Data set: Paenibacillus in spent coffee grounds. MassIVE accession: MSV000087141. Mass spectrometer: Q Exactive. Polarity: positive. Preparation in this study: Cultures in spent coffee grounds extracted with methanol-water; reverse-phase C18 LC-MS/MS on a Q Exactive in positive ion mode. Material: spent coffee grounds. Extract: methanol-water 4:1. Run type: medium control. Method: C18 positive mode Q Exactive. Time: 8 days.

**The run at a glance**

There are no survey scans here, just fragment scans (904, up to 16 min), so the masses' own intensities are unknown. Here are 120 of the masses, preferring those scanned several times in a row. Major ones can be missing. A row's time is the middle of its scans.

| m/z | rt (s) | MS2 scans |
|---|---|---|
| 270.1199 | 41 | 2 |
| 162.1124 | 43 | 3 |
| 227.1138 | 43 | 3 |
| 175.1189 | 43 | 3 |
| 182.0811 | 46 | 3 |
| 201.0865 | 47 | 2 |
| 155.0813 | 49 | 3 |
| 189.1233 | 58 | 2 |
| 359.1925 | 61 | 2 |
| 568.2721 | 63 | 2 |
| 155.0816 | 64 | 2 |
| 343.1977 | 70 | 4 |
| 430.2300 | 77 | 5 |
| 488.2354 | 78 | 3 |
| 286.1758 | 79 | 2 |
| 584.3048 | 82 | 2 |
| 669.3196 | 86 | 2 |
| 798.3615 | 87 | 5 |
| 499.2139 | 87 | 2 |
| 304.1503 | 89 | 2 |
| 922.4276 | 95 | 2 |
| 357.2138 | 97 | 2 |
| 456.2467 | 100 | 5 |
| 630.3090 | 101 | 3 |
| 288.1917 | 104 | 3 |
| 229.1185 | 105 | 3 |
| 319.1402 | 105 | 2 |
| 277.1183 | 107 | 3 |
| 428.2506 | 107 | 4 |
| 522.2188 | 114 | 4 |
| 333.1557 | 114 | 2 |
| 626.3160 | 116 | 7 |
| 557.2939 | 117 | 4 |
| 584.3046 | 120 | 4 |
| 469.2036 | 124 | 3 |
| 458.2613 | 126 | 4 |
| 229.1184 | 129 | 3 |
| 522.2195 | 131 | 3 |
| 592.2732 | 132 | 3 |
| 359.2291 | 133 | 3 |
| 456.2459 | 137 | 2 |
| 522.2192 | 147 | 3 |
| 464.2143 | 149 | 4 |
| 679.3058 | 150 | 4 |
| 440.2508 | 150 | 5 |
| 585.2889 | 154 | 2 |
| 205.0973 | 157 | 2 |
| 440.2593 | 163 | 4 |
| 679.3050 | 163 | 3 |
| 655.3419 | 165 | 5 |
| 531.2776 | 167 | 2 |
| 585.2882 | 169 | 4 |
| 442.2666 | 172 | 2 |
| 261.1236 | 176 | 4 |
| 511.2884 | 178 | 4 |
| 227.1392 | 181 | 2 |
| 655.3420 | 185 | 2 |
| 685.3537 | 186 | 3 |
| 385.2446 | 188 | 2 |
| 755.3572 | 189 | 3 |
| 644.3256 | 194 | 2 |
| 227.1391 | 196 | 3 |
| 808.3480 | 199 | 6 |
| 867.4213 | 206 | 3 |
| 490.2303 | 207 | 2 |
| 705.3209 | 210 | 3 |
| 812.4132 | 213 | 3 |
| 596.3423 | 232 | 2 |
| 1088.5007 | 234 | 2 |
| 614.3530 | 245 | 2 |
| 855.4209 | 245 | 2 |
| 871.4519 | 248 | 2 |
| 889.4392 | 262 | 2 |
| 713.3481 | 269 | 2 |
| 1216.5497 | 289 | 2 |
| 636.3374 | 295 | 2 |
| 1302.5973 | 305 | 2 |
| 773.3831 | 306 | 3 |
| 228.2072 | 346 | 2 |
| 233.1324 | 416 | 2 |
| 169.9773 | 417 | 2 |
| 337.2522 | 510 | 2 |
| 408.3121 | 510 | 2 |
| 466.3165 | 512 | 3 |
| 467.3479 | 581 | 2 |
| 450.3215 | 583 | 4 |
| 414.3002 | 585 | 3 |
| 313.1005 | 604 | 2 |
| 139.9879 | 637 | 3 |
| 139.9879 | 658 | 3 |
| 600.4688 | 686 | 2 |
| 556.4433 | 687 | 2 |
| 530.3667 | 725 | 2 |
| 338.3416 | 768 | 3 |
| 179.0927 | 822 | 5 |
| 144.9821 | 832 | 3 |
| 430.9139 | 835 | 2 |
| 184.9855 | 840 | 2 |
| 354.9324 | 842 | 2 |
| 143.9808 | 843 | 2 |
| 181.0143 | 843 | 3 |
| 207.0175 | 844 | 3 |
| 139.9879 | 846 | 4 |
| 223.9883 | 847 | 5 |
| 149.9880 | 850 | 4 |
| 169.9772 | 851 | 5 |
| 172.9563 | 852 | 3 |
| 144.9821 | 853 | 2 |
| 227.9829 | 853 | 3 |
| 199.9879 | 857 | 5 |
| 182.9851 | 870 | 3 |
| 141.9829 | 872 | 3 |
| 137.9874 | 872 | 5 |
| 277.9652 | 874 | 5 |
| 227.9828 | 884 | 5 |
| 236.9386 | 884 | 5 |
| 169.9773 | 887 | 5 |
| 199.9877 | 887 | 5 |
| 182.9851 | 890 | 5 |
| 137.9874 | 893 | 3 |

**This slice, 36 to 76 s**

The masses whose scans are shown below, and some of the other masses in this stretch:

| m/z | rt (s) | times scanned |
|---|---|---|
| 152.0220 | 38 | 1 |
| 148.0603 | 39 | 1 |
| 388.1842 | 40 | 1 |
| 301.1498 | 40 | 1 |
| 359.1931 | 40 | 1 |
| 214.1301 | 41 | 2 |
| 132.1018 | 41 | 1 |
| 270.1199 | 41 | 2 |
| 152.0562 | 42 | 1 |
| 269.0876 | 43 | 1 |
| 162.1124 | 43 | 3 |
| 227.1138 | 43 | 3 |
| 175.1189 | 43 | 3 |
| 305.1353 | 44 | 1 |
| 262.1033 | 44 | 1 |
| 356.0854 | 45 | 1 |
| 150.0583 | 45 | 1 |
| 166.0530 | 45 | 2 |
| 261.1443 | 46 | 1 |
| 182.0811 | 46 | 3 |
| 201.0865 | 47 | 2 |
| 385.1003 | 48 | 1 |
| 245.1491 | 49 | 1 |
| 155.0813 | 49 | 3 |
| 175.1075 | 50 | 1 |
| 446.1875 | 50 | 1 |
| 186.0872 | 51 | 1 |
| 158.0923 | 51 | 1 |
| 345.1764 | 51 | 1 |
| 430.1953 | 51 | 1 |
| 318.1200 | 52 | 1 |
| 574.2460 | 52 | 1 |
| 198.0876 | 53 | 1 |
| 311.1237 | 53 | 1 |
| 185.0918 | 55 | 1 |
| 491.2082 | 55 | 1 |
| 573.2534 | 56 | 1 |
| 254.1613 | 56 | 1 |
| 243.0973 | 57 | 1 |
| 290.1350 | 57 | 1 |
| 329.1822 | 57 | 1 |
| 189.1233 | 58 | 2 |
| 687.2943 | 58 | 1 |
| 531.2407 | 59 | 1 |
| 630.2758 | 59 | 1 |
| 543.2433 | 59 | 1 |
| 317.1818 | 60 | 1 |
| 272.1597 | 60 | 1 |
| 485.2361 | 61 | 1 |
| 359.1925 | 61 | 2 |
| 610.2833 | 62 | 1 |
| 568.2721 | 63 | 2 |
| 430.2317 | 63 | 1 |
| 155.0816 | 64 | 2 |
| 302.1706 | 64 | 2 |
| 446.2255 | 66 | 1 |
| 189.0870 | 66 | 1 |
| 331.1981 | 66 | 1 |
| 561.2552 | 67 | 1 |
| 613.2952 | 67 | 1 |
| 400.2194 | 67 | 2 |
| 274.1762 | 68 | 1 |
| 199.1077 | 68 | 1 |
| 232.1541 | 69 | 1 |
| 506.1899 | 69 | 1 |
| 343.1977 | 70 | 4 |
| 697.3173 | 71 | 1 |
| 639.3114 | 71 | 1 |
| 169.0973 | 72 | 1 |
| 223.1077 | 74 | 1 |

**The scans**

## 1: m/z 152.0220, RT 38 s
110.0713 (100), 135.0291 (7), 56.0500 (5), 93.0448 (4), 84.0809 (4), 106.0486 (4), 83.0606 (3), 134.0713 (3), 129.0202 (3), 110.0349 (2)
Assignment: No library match. No formula scored well.

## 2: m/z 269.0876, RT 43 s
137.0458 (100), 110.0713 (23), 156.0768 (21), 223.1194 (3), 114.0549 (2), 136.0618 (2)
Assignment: Likely Inosine, O=c1nc[nH]c2c1ncn2C1OC(CO)C(O)C1O (C10H12N4O5, [M+H]+). Estimated probability 0.73.
Ranked candidates for C10H12N4O5 [M+H]+: Inosine, O=c1nc[nH]c2c1ncn2C1OC(CO)C(O)C1O: 0.73 | Allopurinol riboside, OCC1OC(n2ncc3c(O)ncnc32)C(O)C1O: 0.10 | something else: 0.17
Annotated peaks: 156.0768 C6H10N3O2+ | 137.0458 C5H5N4O+ (piece *n1cnc2c(=O)nc[nH]c21) | 110.0713 C5H8N3+

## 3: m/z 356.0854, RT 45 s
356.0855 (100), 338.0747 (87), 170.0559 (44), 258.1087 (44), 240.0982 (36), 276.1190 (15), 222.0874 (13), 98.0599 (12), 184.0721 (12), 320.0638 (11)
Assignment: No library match. Ranked ion formulas (unconfirmed): C10H19N3O9P+ 0.50; C11H19ClN3O8+ 0.27. Neutral losses: H2O to 338.0747, 2 H2O to 320.0638, HPO3 to 276.1190, H3PO4 to 258.1087. Fragments with one fitting formula: 170.0559 C6H8N3O3+, 98.0599 C5H8NO+.

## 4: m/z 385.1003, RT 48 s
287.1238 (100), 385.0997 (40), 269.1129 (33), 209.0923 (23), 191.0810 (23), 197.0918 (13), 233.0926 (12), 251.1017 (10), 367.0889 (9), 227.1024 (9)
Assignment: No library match. Ranked ion formulas (unconfirmed): C14H22KN2O8+ 0.21. Neutral losses: H3PO4 to 287.1238.

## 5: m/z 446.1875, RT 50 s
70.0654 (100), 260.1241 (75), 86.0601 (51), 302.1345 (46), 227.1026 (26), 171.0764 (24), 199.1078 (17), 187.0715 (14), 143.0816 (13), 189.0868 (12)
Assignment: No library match. Ranked ion formulas (unconfirmed): C17H28N5O9+ 0.10. Fragments with one fitting formula: 171.0764 C7H11N2O3+, 143.0816 C6H11N2O2+, 86.0601 C4H8NO+, 70.0654 C4H8N+.

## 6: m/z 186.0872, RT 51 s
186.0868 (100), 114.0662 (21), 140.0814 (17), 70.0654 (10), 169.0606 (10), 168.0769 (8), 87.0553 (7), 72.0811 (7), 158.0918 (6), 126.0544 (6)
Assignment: C7H12N3O3+; most likely C7H11N3O3 as [M+H]+. No structure assigned. Estimated probability 0.82.
Annotated peaks: 186.0868 C7H12N3O3+ (precursor) | 169.0606 C7H9N2O3+ (loss of NH3) | 168.0769 C7H10N3O2+ (loss of H2O) | 158.0918 C6H12N3O2+ (loss of CO) | 140.0814 C6H10N3O+ (loss of CH2O2) | 126.0544 C6H8NO2+ (loss of CH4N2O) | 114.0662 C4H8N3O+ (loss of C3H4O2) | 87.0553 C3H7N2O+ (loss of C4H5NO2) | 72.0811 C4H10N+ | 70.0654 C4H8N+

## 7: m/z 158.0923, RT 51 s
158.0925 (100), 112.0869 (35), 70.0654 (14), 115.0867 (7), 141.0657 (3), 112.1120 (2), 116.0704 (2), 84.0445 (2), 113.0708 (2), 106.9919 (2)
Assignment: The ion is C6H12N3O2+. Estimated probability 1.00. Likely class: Carboxylic acids and derivatives.
Annotated peaks: 158.0925 C6H12N3O2+ (precursor) | 141.0657 C6H9N2O2+ (loss of NH3) | 116.0704 C5H10NO2+ (loss of CH2N2) | 115.0867 C5H11N2O+ (loss of HNCO) | 113.0708 C5H9N2O+ (loss of CH3NO) | 112.0869 C5H10N3+ (loss of CH2O2) | 84.0445 C4H6NO+ (loss of C2H6N2O) | 70.0654 C4H8N+ (loss of C2H4N2O2)

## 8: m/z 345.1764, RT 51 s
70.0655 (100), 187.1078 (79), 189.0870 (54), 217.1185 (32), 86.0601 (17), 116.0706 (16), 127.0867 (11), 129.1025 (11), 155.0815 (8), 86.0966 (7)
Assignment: C14H25N4O6+; most likely C14H24N4O6 as [M+H]+. No structure assigned. Estimated probability 0.96.
Ranked candidates for C14H24N4O6 [M+H]+: CC(NC(=O)C1CCCN1C(=O)CNC(=O)C(N)C(C)O)C(=O)O (in silico): 0.12 | something else: 0.88
Annotated peaks: 217.1185 C9H17N2O4+ | 189.0870 C7H13N2O4+ | 187.1078 C8H15N2O3+ | 155.0815 C7H11N2O2+ | 129.1025 C6H13N2O+ | 127.0867 C6H11N2O+ | 116.0706 C5H10NO2+ | 86.0966 C5H12N+ | 86.0601 C4H8NO+ | 70.0655 C4H8N+

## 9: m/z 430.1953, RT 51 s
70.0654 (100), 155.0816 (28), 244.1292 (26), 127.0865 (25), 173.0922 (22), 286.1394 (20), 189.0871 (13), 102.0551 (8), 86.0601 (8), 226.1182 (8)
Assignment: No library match. Ranked ion formulas (unconfirmed): C20H29N3NaO6+ 0.11. Fragments with one fitting formula: 173.0922 C7H13N2O3+, 155.0816 C7H11N2O2+, 127.0865 C6H11N2O+, 102.0551 C4H8NO2+, 86.0601 C4H8NO+, 70.0654 C4H8N+.

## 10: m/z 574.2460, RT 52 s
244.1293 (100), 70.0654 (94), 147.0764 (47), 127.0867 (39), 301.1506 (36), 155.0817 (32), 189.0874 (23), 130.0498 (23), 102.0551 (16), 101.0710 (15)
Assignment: C22H36N7O11+; most likely C22H35N7O11 as [M+H]+. No structure assigned. Estimated probability 0.95.
Ranked candidates for C22H35N7O11 [M+H]+: NCC(=O)NC(CO)C(=O)NC(CCC(=O)O)C(=O)NCC(=O)N1CCCC1C(=O)NC(CCC(N)=O)C(=O)O (in silico): 0.10 | something else: 0.90
Annotated peaks: 301.1506 C12H21N4O5+ | 244.1293 C10H18N3O4+ | 155.0817 C7H11N2O2+ | 147.0764 C5H11N2O3+ | 130.0498 C5H8NO3+ | 127.0867 C6H11N2O+ | 102.0551 C4H8NO2+ | 101.0710 C4H9N2O+ | 70.0654 C4H8N+

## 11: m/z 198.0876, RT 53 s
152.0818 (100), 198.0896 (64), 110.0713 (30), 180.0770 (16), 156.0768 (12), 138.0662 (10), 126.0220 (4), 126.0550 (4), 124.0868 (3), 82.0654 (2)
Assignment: Formula C8H11N3O3, ion [M+H]+. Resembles N-Acetylhistidine (CC(=O)NC(Cc1cnc[nH]1)C(=O)O) but not peak for peak; possibly an isomer.
Annotated peaks: 198.0896 C8H12N3O3+ (precursor) | 180.0770 C8H10N3O2+ (loss of H2O) | 156.0768 C6H10N3O2+ (loss of C2H2O) | 152.0818 C7H10N3O+ (loss of CH2O2) | 110.0713 C5H8N3+ (loss of C3H4O3)

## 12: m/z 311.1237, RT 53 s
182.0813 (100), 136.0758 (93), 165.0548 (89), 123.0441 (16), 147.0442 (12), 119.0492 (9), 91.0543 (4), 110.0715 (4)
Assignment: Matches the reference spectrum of Glutamyltyrosine. Formula C14H18N2O6, ion [M+H]+, structure NC(CCC(O)=NC(Cc1ccc(O)cc1)C(=O)O)C(=O)O.
Annotated peaks: 182.0813 C9H12NO3+ | 165.0548 C9H9O3+ (piece *C(Cc1ccc(O)cc1)C(=O)O) | 147.0442 C9H7O2+ | 136.0758 C8H10NO+ tyrosine immonium | 123.0441 C7H7O2+ | 119.0492 C8H7O+ | 91.0543 C7H7+ benzyl/tropylium

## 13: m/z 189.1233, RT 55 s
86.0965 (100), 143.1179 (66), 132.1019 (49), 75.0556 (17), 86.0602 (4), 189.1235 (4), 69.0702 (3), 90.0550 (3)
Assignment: C8H17N2O3+; most likely C8H16N2O3 as [M+H]+. No structure assigned. Estimated probability 0.97. Likely class: Carboxylic acids and derivatives.
Ranked candidates for C8H16N2O3 [M+H]+: Gly-Ile, CCC(C)C(NC(=O)CN)C(=O)O: 0.16 | Gly-Leu, CC(C)CC(NC(=O)CN)C(=O)O: 0.12 | something else: 0.72
Annotated peaks: 189.1235 C8H17N2O3+ (precursor) | 143.1179 C7H15N2O+ (loss of CH2O2) | 132.1019 C6H14NO2+ (loss of C2H3NO) | 86.0965 C5H12N+ | 86.0602 C4H8NO+ | 75.0556 C2H7N2O+

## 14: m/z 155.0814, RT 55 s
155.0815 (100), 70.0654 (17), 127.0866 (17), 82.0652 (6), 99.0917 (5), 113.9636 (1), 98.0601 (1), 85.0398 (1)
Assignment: The ion is C7H11N2O2+. Possibly formed in the source. Estimated probability 1.00.
Annotated peaks: 155.0815 C7H11N2O2+ (precursor) | 127.0866 C6H11N2O+ (loss of CO) | 99.0917 C5H11N2+ (loss of C2O2) | 82.0652 C5H8N+ (loss of C2H3NO2) | 70.0654 C4H8N+ (loss of C3H3NO2)

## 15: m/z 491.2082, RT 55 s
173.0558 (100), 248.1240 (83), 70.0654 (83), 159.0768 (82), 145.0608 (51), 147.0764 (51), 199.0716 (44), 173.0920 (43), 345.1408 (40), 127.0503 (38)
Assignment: Best ion formula, uncertain: C18H31N6O10+. Estimated probability 0.57.
Annotated peaks: 345.1408 C13H21N4O7+ | 248.1240 C9H18N3O5+ | 199.0716 C8H11N2O4+ | 173.0920 C7H13N2O3+ | 173.0558 C6H9N2O4+ | 159.0768 C6H11N2O3+ | 147.0764 C5H11N2O3+ | 145.0608 C5H9N2O3+ | 127.0503 C5H7N2O2+ | 70.0654 C4H8N+

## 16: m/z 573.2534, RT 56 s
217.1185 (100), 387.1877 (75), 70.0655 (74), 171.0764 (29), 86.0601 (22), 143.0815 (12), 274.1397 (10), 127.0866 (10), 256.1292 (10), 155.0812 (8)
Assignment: C23H37N6O11+; most likely C23H36N6O11 as [M+H]+. No structure assigned. Estimated probability 0.95.
Annotated peaks: 387.1877 C16H27N4O7+ | 274.1397 C11H20N3O5+ | 256.1292 C11H18N3O4+ | 217.1185 C9H17N2O4+ | 171.0764 C7H11N2O3+ | 155.0812 C7H11N2O2+ | 143.0815 C6H11N2O2+ | 127.0866 C6H11N2O+ | 86.0601 C4H8NO+ | 70.0655 C4H8N+

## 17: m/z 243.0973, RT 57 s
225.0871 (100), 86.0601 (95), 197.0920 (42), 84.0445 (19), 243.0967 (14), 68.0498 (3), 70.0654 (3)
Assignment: C10H15N2O5+; most likely C10H14N2O5 as [M+H]+. No structure assigned. Estimated probability 0.98.
Ranked candidates for C10H14N2O5 [M+H]+: O=C(O)CCC1NC(=O)C2CC(O)CN2C1=O (in silico): 0.20 | something else: 0.80
Annotated peaks: 243.0967 C10H15N2O5+ (precursor) | 225.0871 C10H13N2O4+ (loss of H2O) | 197.0920 C9H13N2O3+ (loss of CH2O2) | 86.0601 C4H8NO+ | 84.0445 C4H6NO+

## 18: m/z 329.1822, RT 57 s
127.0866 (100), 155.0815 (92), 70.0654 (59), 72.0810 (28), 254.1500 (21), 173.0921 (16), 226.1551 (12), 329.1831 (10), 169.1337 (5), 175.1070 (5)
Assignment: C14H25N4O5+; most likely C14H24N4O5 as [M+H]+. No structure assigned. Estimated probability 1.00.
Ranked candidates for C14H24N4O5 [M+H]+: CC(C)C(NC(=O)C1CCCN1C(=O)CN)C(=O)NCC(=O)O (in silico): 0.20 | something else: 0.80
Annotated peaks: 329.1831 C14H25N4O5+ (precursor) | 254.1500 C12H20N3O3+ (loss of C2H5NO2) | 226.1551 C11H20N3O2+ | 175.1070 C7H15N2O3+ | 173.0921 C7H13N2O3+ | 169.1337 C9H17N2O+ | 155.0815 C7H11N2O2+ | 127.0866 C6H11N2O+ | 72.0810 C4H10N+ | 70.0654 C4H8N+

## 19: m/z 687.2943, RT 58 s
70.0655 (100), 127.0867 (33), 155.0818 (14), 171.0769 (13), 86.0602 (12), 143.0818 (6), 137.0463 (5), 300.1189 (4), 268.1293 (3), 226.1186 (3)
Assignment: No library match. No formula scored well. Fragments with one fitting formula: 171.0769 C7H11N2O3+, 155.0818 C7H11N2O2+, 143.0818 C6H11N2O2+, 127.0867 C6H11N2O+, 86.0602 C4H8NO+, 70.0655 C4H8N+.

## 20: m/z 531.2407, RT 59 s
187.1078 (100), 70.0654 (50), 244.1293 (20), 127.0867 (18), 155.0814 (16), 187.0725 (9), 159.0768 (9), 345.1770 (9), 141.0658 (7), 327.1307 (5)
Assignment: C21H35N6O10+; most likely C21H34N6O10 as [M+H]+. No structure assigned. Estimated probability 0.95.
Annotated peaks: 345.1770 C14H25N4O6+ | 327.1307 C13H19N4O6+ | 244.1293 C10H18N3O4+ | 187.1078 C8H15N2O3+ | 187.0725 C8H7N6+ | 159.0768 C6H11N2O3+ | 155.0814 C7H11N2O2+ | 141.0658 C6H9N2O2+ | 127.0867 C6H11N2O+ | 70.0654 C4H8N+

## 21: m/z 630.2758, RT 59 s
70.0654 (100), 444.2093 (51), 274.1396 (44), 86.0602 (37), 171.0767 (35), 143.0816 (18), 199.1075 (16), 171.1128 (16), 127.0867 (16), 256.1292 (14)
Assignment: C25H40N7O12+; most likely C25H39N7O12 as [M+H]+. No structure assigned. Estimated probability 0.88.
Ranked candidates for C25H39N7O12 [M+H]+: CC(O)C(NC(=O)C1CCCN1C(=O)CNC(=O)C1CC(O)CN1C(=O)C(CCC(=O)O)NC(=O)CN)C(=O)NCC(=O)O (in silico): 0.15 | something else: 0.85
Annotated peaks: 444.2093 C18H30N5O8+ | 274.1396 C11H20N3O5+ | 256.1292 C11H18N3O4+ | 199.1075 C9H15N2O3+ | 171.1128 C8H15N2O2+ | 171.0767 C7H11N2O3+ | 143.0816 C6H11N2O2+ | 127.0867 C6H11N2O+ | 86.0602 C4H8NO+ | 70.0654 C4H8N+

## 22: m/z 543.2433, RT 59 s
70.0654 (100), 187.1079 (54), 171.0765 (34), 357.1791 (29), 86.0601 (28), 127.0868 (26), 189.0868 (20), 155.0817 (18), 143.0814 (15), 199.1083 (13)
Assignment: C22H35N6O10+; most likely C22H34N6O10 as [M+H]+. No structure assigned. Estimated probability 0.88.
Ranked candidates for C22H34N6O10 [M+H]+: CC(NC(=O)C1CCCN1C(=O)CNC(=O)C1CC(O)CN1C(=O)C(CCC(=O)O)NC(=O)CN)C(=O)O (in silico): 0.19 | something else: 0.81
Annotated peaks: 199.1083 C9H15N2O3+ | 189.0868 C7H13N2O4+ | 187.1079 C8H15N2O3+ | 171.0765 C7H11N2O3+ | 155.0817 C7H11N2O2+ | 143.0814 C6H11N2O2+ | 127.0868 C6H11N2O+ | 86.0601 C4H8NO+ | 70.0654 C4H8N+

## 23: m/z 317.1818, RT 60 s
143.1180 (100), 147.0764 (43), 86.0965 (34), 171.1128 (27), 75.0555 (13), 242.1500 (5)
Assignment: C13H25N4O5+; most likely C13H24N4O5 as [M+H]+. No structure assigned. Estimated probability 1.00.
Annotated peaks: 242.1500 C11H20N3O3+ (loss of C2H5NO2) | 171.1128 C8H15N2O2+ | 147.0764 C5H11N2O3+ | 143.1180 C7H15N2O+ | 86.0965 C5H12N+ | 75.0555 C2H7N2O+

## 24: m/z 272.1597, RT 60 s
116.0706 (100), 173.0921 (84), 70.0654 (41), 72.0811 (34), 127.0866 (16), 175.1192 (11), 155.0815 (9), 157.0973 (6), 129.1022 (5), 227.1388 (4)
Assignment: C12H22N3O4+; most likely C12H21N3O4 as [M+H]+. No structure assigned. Estimated probability 0.98.
Ranked candidates for C12H21N3O4 [M+H]+: Val-Gly-Pro, CC(C)C(N)C(=O)NCC(=O)N1CCCC1C(=O)O: 0.18 | Gly-Val-Pro, CC(C)C(NC(=O)CN)C(=O)N1CCCC1C(=O)O: 0.07 | something else: 0.75
Annotated peaks: 227.1388 C11H19N2O3+ (loss of CH3NO) | 173.0921 C7H13N2O3+ (loss of C5H9NO) | 157.0973 C7H13N2O2+ | 155.0815 C7H11N2O2+ | 129.1022 C6H13N2O+ | 127.0866 C6H11N2O+ | 116.0706 C5H10NO2+ | 72.0811 C4H10N+ | 70.0654 C4H8N+

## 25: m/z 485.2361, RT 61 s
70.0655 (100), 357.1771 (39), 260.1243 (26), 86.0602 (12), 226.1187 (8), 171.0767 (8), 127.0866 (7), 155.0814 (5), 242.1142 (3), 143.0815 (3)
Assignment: C20H33N6O8+; most likely C20H32N6O8 as [M+H]+. No structure assigned. Estimated probability 0.95. Likely class: Polypeptides.
Annotated peaks: 357.1771 C15H25N4O6+ | 260.1243 C10H18N3O5+ | 226.1187 C10H16N3O3+ | 171.0767 C7H11N2O3+ | 155.0814 C7H11N2O2+ | 127.0866 C6H11N2O+ | 86.0602 C4H8NO+ | 70.0655 C4H8N+

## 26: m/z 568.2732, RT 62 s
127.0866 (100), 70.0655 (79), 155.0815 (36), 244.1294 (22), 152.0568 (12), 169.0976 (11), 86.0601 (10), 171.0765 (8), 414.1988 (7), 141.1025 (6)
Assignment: C24H38N7O9+; most likely C24H37N7O9 as [M+H]+. No structure assigned. Estimated probability 0.98. Likely class: Polypeptides.
Ranked candidates for C24H37N7O9 [M+H]+: CC(NC(=O)C1CCCN1C(=O)CNC(=O)C1CC(O)CN1C(=O)C1CCCN1C(=O)CN)C(=O)NCC(=O)O (in silico): 0.18 | something else: 0.82
Annotated peaks: 414.1988 C17H28N5O7+ | 244.1294 C10H18N3O4+ | 171.0765 C7H11N2O3+ | 169.0976 C8H13N2O2+ | 155.0815 C7H11N2O2+ | 152.0568 C5H6N5O+ | 141.1025 C7H13N2O+ | 127.0866 C6H11N2O+ | 86.0601 C4H8NO+ | 70.0655 C4H8N+

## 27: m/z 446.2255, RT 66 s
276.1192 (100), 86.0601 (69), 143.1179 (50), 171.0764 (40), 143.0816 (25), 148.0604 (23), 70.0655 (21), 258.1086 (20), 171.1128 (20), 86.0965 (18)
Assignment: C18H32N5O8+; most likely C18H31N5O8 as [M+H]+. No structure assigned. Estimated probability 0.97.
Ranked candidates for C18H31N5O8 [M+H]+: CC(C)CC(NC(=O)CN)C(=O)N1CC(O)CC1C(=O)NCC(=O)NC(CO)C(=O)O (in silico): 0.07 | CCC(C)C(NC(=O)CN)C(=O)N1CC(O)CC1C(=O)NCC(=O)NC(CO)C(=O)O (in silico): 0.04 | something else: 0.89
Annotated peaks: 276.1192 C10H18N3O6+ | 258.1086 C10H16N3O5+ | 171.1128 C8H15N2O2+ | 171.0764 C7H11N2O3+ | 148.0604 C5H10NO4+ | 143.1179 C7H15N2O+ | 143.0816 C6H11N2O2+ | 86.0965 C5H12N+ | 86.0601 C4H8NO+ | 70.0655 C4H8N+

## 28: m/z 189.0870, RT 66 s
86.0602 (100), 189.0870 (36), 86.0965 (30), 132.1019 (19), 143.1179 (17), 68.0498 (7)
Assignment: C7H13N2O4+; most likely C7H12N2O4 as [M+H]+. No structure assigned. Estimated probability 0.96.
Ranked candidates for C7H12N2O4 [M+H]+: O=C(O)CNC(=O)C1CC(O)CN1: 0.47 | something else: 0.53
Annotated peaks: 189.0870 C7H13N2O4+ (precursor) | 86.0965 C5H12N+ | 86.0602 C4H8NO+ | 68.0498 C4H6N+

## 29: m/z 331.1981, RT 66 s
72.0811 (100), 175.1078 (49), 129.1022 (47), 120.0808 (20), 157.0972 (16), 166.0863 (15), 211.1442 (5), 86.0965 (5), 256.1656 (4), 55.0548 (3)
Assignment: C14H27N4O5+; most likely C14H26N4O5 as [M+H]+. No structure assigned. Estimated probability 0.93.
Annotated peaks: 256.1656 C12H22N3O3+ (loss of C2H5NO2) | 211.1442 C11H19N2O2+ | 175.1078 C7H15N2O3+ | 166.0863 C9H12NO2+ | 157.0972 C7H13N2O2+ | 129.1022 C6H13N2O+ | 120.0808 C8H10N+ | 86.0965 C5H12N+ | 72.0811 C4H10N+

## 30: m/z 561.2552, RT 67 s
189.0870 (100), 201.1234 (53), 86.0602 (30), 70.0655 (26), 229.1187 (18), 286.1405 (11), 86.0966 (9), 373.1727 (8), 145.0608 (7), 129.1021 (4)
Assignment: C33H35F2N2O4+ fits the precursor's mass; [M+H]+ of C33H34F2N2O4. Structure not assigned.
Annotated peaks: 373.1727 C21H23F2N2O2+ | 286.1405 C18H18F2N+ | 229.1187 C10H17N2O4+ | 201.1234 C9H17N2O3+ | 189.0870 C7H13N2O4+ | 145.0608 C5H9N2O3+ | 86.0966 C5H12N+ | 86.0602 C4H8NO+ | 70.0655 C4H8N+

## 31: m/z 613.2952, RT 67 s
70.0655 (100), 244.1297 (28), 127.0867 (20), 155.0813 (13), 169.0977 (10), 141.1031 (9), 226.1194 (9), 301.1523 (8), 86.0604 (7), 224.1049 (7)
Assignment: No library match. No formula scored well. Fragments with one fitting formula: 169.0977 C8H13N2O2+, 155.0813 C7H11N2O2+, 127.0867 C6H11N2O+, 86.0604 C4H8NO+, 70.0655 C4H8N+.

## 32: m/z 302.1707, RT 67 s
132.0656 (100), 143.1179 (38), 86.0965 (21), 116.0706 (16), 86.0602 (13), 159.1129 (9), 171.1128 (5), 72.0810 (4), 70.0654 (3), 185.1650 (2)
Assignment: C13H24N3O5+; most likely C13H23N3O5 as [M+H]+. No structure assigned. Estimated probability 0.99.
Ranked candidates for C13H23N3O5 [M+H]+: CC(C)CC(NC(=O)CN)C(=O)N1CC(O)CC1C(=O)O: 0.27 | CCC(C)C(NC(=O)CN)C(=O)N1CC(O)CC1C(=O)O (in silico): 0.06 | something else: 0.67
Annotated peaks: 171.1128 C8H15N2O2+ | 159.1129 C7H15N2O2+ | 143.1179 C7H15N2O+ | 132.0656 C5H10NO3+ | 116.0706 C5H10NO2+ | 86.0965 C5H12N+ | 86.0602 C4H8NO+

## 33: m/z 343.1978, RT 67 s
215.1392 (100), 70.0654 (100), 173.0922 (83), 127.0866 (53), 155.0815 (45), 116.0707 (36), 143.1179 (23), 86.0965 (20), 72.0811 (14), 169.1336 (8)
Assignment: C15H27N4O5+; most likely C15H26N4O5 as [M+H]+. No structure assigned. Estimated probability 0.99.
Annotated peaks: 215.1392 C10H19N2O3+ | 173.0922 C7H13N2O3+ | 169.1336 C9H17N2O+ | 155.0815 C7H11N2O2+ | 143.1179 C7H15N2O+ | 127.0866 C6H11N2O+ | 116.0707 C5H10NO2+ | 86.0965 C5H12N+ | 72.0811 C4H10N+ | 70.0654 C4H8N+

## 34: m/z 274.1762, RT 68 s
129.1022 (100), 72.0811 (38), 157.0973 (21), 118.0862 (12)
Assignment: C12H24N3O4+; most likely C12H23N3O4 as [M+H]+. No structure assigned. Estimated probability 1.00.
Ranked candidates for C12H23N3O4 [M+H]+: Gly-Val-Val, CC(C)C(NC(=O)C(NC(=O)CN)C(C)C)C(=O)O: 0.45 | Val-Gly-Val, CC(C)C(N)C(=O)NCC(=O)NC(C(=O)O)C(C)C: 0.05 | something else: 0.50
Annotated peaks: 157.0973 C7H13N2O2+ | 129.1022 C6H13N2O+ | 118.0862 C5H12NO2+ | 72.0811 C4H10N+

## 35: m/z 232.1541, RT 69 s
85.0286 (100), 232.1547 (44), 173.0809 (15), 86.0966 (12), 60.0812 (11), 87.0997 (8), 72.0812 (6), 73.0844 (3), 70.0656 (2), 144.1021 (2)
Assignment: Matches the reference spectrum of CAR 4:0: C11H22NO4, ion [M]+.
Annotated peaks: 232.1547 C11H22NO4+ (precursor) | 173.0809 C8H13O4+ (loss of C3H9N) | 144.1021 C7H14NO2+ (loss of C4H8O2) | 85.0286 C4H5O2+ | 60.0812 C3H10N+

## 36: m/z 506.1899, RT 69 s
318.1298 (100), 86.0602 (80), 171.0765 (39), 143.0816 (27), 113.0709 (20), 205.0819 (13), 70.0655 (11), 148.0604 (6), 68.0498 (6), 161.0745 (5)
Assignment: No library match. Ranked ion formulas (unconfirmed): C25H29N3NaO7+ 0.08. Fragments with one fitting formula: 171.0765 C7H11N2O3+, 148.0604 C5H10NO4+, 143.0816 C6H11N2O2+, 113.0709 C5H9N2O+, 86.0602 C4H8NO+, 70.0655 C4H8N+, 68.0498 C4H6N+.

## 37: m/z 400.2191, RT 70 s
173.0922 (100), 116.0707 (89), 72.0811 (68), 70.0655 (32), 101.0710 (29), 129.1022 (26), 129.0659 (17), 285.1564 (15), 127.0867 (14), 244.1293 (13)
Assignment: C17H30N5O6+; most likely C17H29N5O6 as [M+H]+. No structure assigned. Estimated probability 0.92. Likely class: Polypeptides.
Annotated peaks: 285.1564 C12H21N4O4+ | 244.1293 C10H18N3O4+ | 173.0922 C7H13N2O3+ | 129.1022 C6H13N2O+ | 129.0659 C5H9N2O2+ | 127.0867 C6H11N2O+ | 116.0707 C5H10NO2+ | 101.0710 C4H9N2O+ | 72.0811 C4H10N+ | 70.0655 C4H8N+

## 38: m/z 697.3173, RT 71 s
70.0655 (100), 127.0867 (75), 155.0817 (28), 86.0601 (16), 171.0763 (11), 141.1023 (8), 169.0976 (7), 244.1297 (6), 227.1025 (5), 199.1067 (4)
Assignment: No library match. Ranked ion formulas (unconfirmed): C33H49N2O14+ 0.10. Fragments with one fitting formula: 171.0763 C7H11N2O3+, 169.0976 C8H13N2O2+, 155.0817 C7H11N2O2+, 141.1023 C7H13N2O+, 127.0867 C6H11N2O+, 86.0601 C4H8NO+, 70.0655 C4H8N+.

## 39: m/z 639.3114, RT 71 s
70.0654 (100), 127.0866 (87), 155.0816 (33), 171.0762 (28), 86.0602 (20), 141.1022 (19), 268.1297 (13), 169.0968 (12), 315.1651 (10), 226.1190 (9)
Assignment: C27H43N8O10+; most likely C27H42N8O10 as [M+H]+. No structure assigned. Estimated probability 0.88.
Ranked candidates for C27H42N8O10 [M+H]+: CC(NC(=O)CNC(=O)C(C)NC(=O)C1CCCN1C(=O)CNC(=O)C1CC(O)CN1C(=O)C1CCCN1C(=O)CN)C(=O)O (in silico): 0.15 | something else: 0.85
Annotated peaks: 315.1651 C12H27O9+ | 226.1190 C10H16N3O3+ | 171.0762 C7H11N2O3+ | 169.0968 C8H13N2O2+ | 155.0816 C7H11N2O2+ | 141.1022 C7H13N2O+ | 127.0866 C6H11N2O+ | 86.0602 C4H8NO+ | 70.0654 C4H8N+

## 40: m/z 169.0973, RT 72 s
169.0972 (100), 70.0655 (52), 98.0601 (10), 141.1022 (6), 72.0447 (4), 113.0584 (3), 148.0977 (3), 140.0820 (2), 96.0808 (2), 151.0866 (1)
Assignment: The ion is C8H13N2O2+. Estimated probability 1.00.
Annotated peaks: 169.0972 C8H13N2O2+ (precursor) | 141.1022 C7H13N2O+ (loss of CO) | 98.0601 C5H8NO+ (loss of C3H5NO) | 72.0447 C3H6NO+ (loss of C5H7NO) | 70.0655 C4H8N+ (loss of C4H5NO2)

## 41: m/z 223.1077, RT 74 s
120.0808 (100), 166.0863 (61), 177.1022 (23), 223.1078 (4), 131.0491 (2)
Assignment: [M+H]+, C11H14N2O3, NCC(=O)NC(Cc1ccccc1)C(=O)O, Glycyl-L-phenylalanine [level 2].
Annotated peaks: 223.1078 C11H15N2O3+ (precursor) | 177.1022 C10H13N2O+ (loss of CH2O2) | 166.0863 C9H12NO2+ (piece *NC(Cc1ccccc1)C(=O)O) | 131.0491 C9H7O+ (loss of C2H8N2O2) | 120.0808 C8H10N+ phenylalanine immonium

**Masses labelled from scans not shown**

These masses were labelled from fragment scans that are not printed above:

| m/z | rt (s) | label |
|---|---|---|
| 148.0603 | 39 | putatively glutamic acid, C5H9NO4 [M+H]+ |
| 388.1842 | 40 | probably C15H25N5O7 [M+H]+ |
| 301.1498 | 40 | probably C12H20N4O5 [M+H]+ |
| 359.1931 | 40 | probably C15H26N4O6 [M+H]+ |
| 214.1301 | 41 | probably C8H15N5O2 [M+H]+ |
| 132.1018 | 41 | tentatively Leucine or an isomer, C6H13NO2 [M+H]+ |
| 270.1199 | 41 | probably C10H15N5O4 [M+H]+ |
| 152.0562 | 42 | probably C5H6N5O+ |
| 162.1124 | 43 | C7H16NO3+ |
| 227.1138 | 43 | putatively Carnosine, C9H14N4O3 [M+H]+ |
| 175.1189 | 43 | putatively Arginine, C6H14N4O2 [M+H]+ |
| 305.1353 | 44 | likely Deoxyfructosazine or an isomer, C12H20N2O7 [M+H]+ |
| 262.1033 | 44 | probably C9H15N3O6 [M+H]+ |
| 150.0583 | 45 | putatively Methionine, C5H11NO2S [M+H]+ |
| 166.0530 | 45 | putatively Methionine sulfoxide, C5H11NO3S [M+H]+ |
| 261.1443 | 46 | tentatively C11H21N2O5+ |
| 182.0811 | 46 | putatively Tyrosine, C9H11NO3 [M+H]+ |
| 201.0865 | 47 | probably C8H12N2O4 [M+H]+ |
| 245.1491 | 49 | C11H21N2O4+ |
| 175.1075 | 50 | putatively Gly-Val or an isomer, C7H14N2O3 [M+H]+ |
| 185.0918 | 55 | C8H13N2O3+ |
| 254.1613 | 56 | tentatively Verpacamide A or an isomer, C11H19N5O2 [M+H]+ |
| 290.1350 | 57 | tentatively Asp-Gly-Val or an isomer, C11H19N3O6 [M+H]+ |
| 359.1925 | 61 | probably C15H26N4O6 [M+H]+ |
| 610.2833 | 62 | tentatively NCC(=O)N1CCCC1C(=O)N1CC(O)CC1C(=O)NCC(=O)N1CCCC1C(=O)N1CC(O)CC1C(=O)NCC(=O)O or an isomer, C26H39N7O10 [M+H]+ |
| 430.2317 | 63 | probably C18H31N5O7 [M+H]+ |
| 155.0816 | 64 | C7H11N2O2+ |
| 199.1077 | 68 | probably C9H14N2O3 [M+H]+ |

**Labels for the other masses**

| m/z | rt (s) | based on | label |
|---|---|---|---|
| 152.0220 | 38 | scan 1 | unassigned |
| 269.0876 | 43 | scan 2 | likely Inosine, C10H12N4O5 [M+H]+ |
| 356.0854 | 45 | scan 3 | unassigned |
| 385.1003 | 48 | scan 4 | unassigned |
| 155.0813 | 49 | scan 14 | C7H11N2O2+ |
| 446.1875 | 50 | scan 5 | unassigned |
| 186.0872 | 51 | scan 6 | probably C7H11N3O3 [M+H]+ |
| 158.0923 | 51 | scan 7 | C6H12N3O2+ |
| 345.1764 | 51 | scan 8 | probably C14H24N4O6 [M+H]+ |
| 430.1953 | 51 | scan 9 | unassigned |
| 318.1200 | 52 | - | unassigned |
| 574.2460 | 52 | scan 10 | probably C22H35N7O11 [M+H]+ |
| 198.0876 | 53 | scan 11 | tentatively N-Acetylhistidine or an isomer, C8H11N3O3 [M+H]+ |
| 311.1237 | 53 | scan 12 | putatively Glutamyltyrosine, C14H18N2O6 [M+H]+ |
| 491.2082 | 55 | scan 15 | tentatively C18H31N6O10+ |
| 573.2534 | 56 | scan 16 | probably C23H36N6O11 [M+H]+ |
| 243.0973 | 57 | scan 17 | probably C10H14N2O5 [M+H]+ |
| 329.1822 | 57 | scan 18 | probably C14H24N4O5 [M+H]+ |
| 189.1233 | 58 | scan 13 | probably C8H16N2O3 [M+H]+ |
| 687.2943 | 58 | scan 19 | unassigned |
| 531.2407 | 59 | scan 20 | probably C21H34N6O10 [M+H]+ |
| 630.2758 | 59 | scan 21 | probably C25H39N7O12 [M+H]+ |
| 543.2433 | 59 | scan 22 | probably C22H34N6O10 [M+H]+ |
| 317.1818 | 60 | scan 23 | probably C13H24N4O5 [M+H]+ |
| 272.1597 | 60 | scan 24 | probably C12H21N3O4 [M+H]+ |
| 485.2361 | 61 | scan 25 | probably C20H32N6O8 [M+H]+ |
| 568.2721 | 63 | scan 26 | probably C24H37N7O9 [M+H]+ |
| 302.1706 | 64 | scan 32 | probably C13H23N3O5 [M+H]+ |
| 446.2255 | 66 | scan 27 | probably C18H31N5O8 [M+H]+ |
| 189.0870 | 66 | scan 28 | probably C7H12N2O4 [M+H]+ |
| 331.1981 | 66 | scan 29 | probably C14H26N4O5 [M+H]+ |
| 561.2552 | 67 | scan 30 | probably C33H34F2N2O4 [M+H]+ |
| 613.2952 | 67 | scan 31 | unassigned |
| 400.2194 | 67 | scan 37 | probably C17H29N5O6 [M+H]+ |
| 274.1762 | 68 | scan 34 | probably C12H23N3O4 [M+H]+ |
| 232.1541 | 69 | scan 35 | putatively CAR 4:0, C11H22NO4 [M]+ |
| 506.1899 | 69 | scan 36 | unassigned |
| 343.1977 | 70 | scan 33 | probably C15H26N4O5 [M+H]+ |
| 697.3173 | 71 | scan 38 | unassigned |
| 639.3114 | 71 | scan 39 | probably C27H42N8O10 [M+H]+ |
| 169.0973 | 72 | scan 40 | C8H13N2O2+ |
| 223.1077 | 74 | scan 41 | putatively Glycyl-L-phenylalanine, C11H14N2O3 [M+H]+ |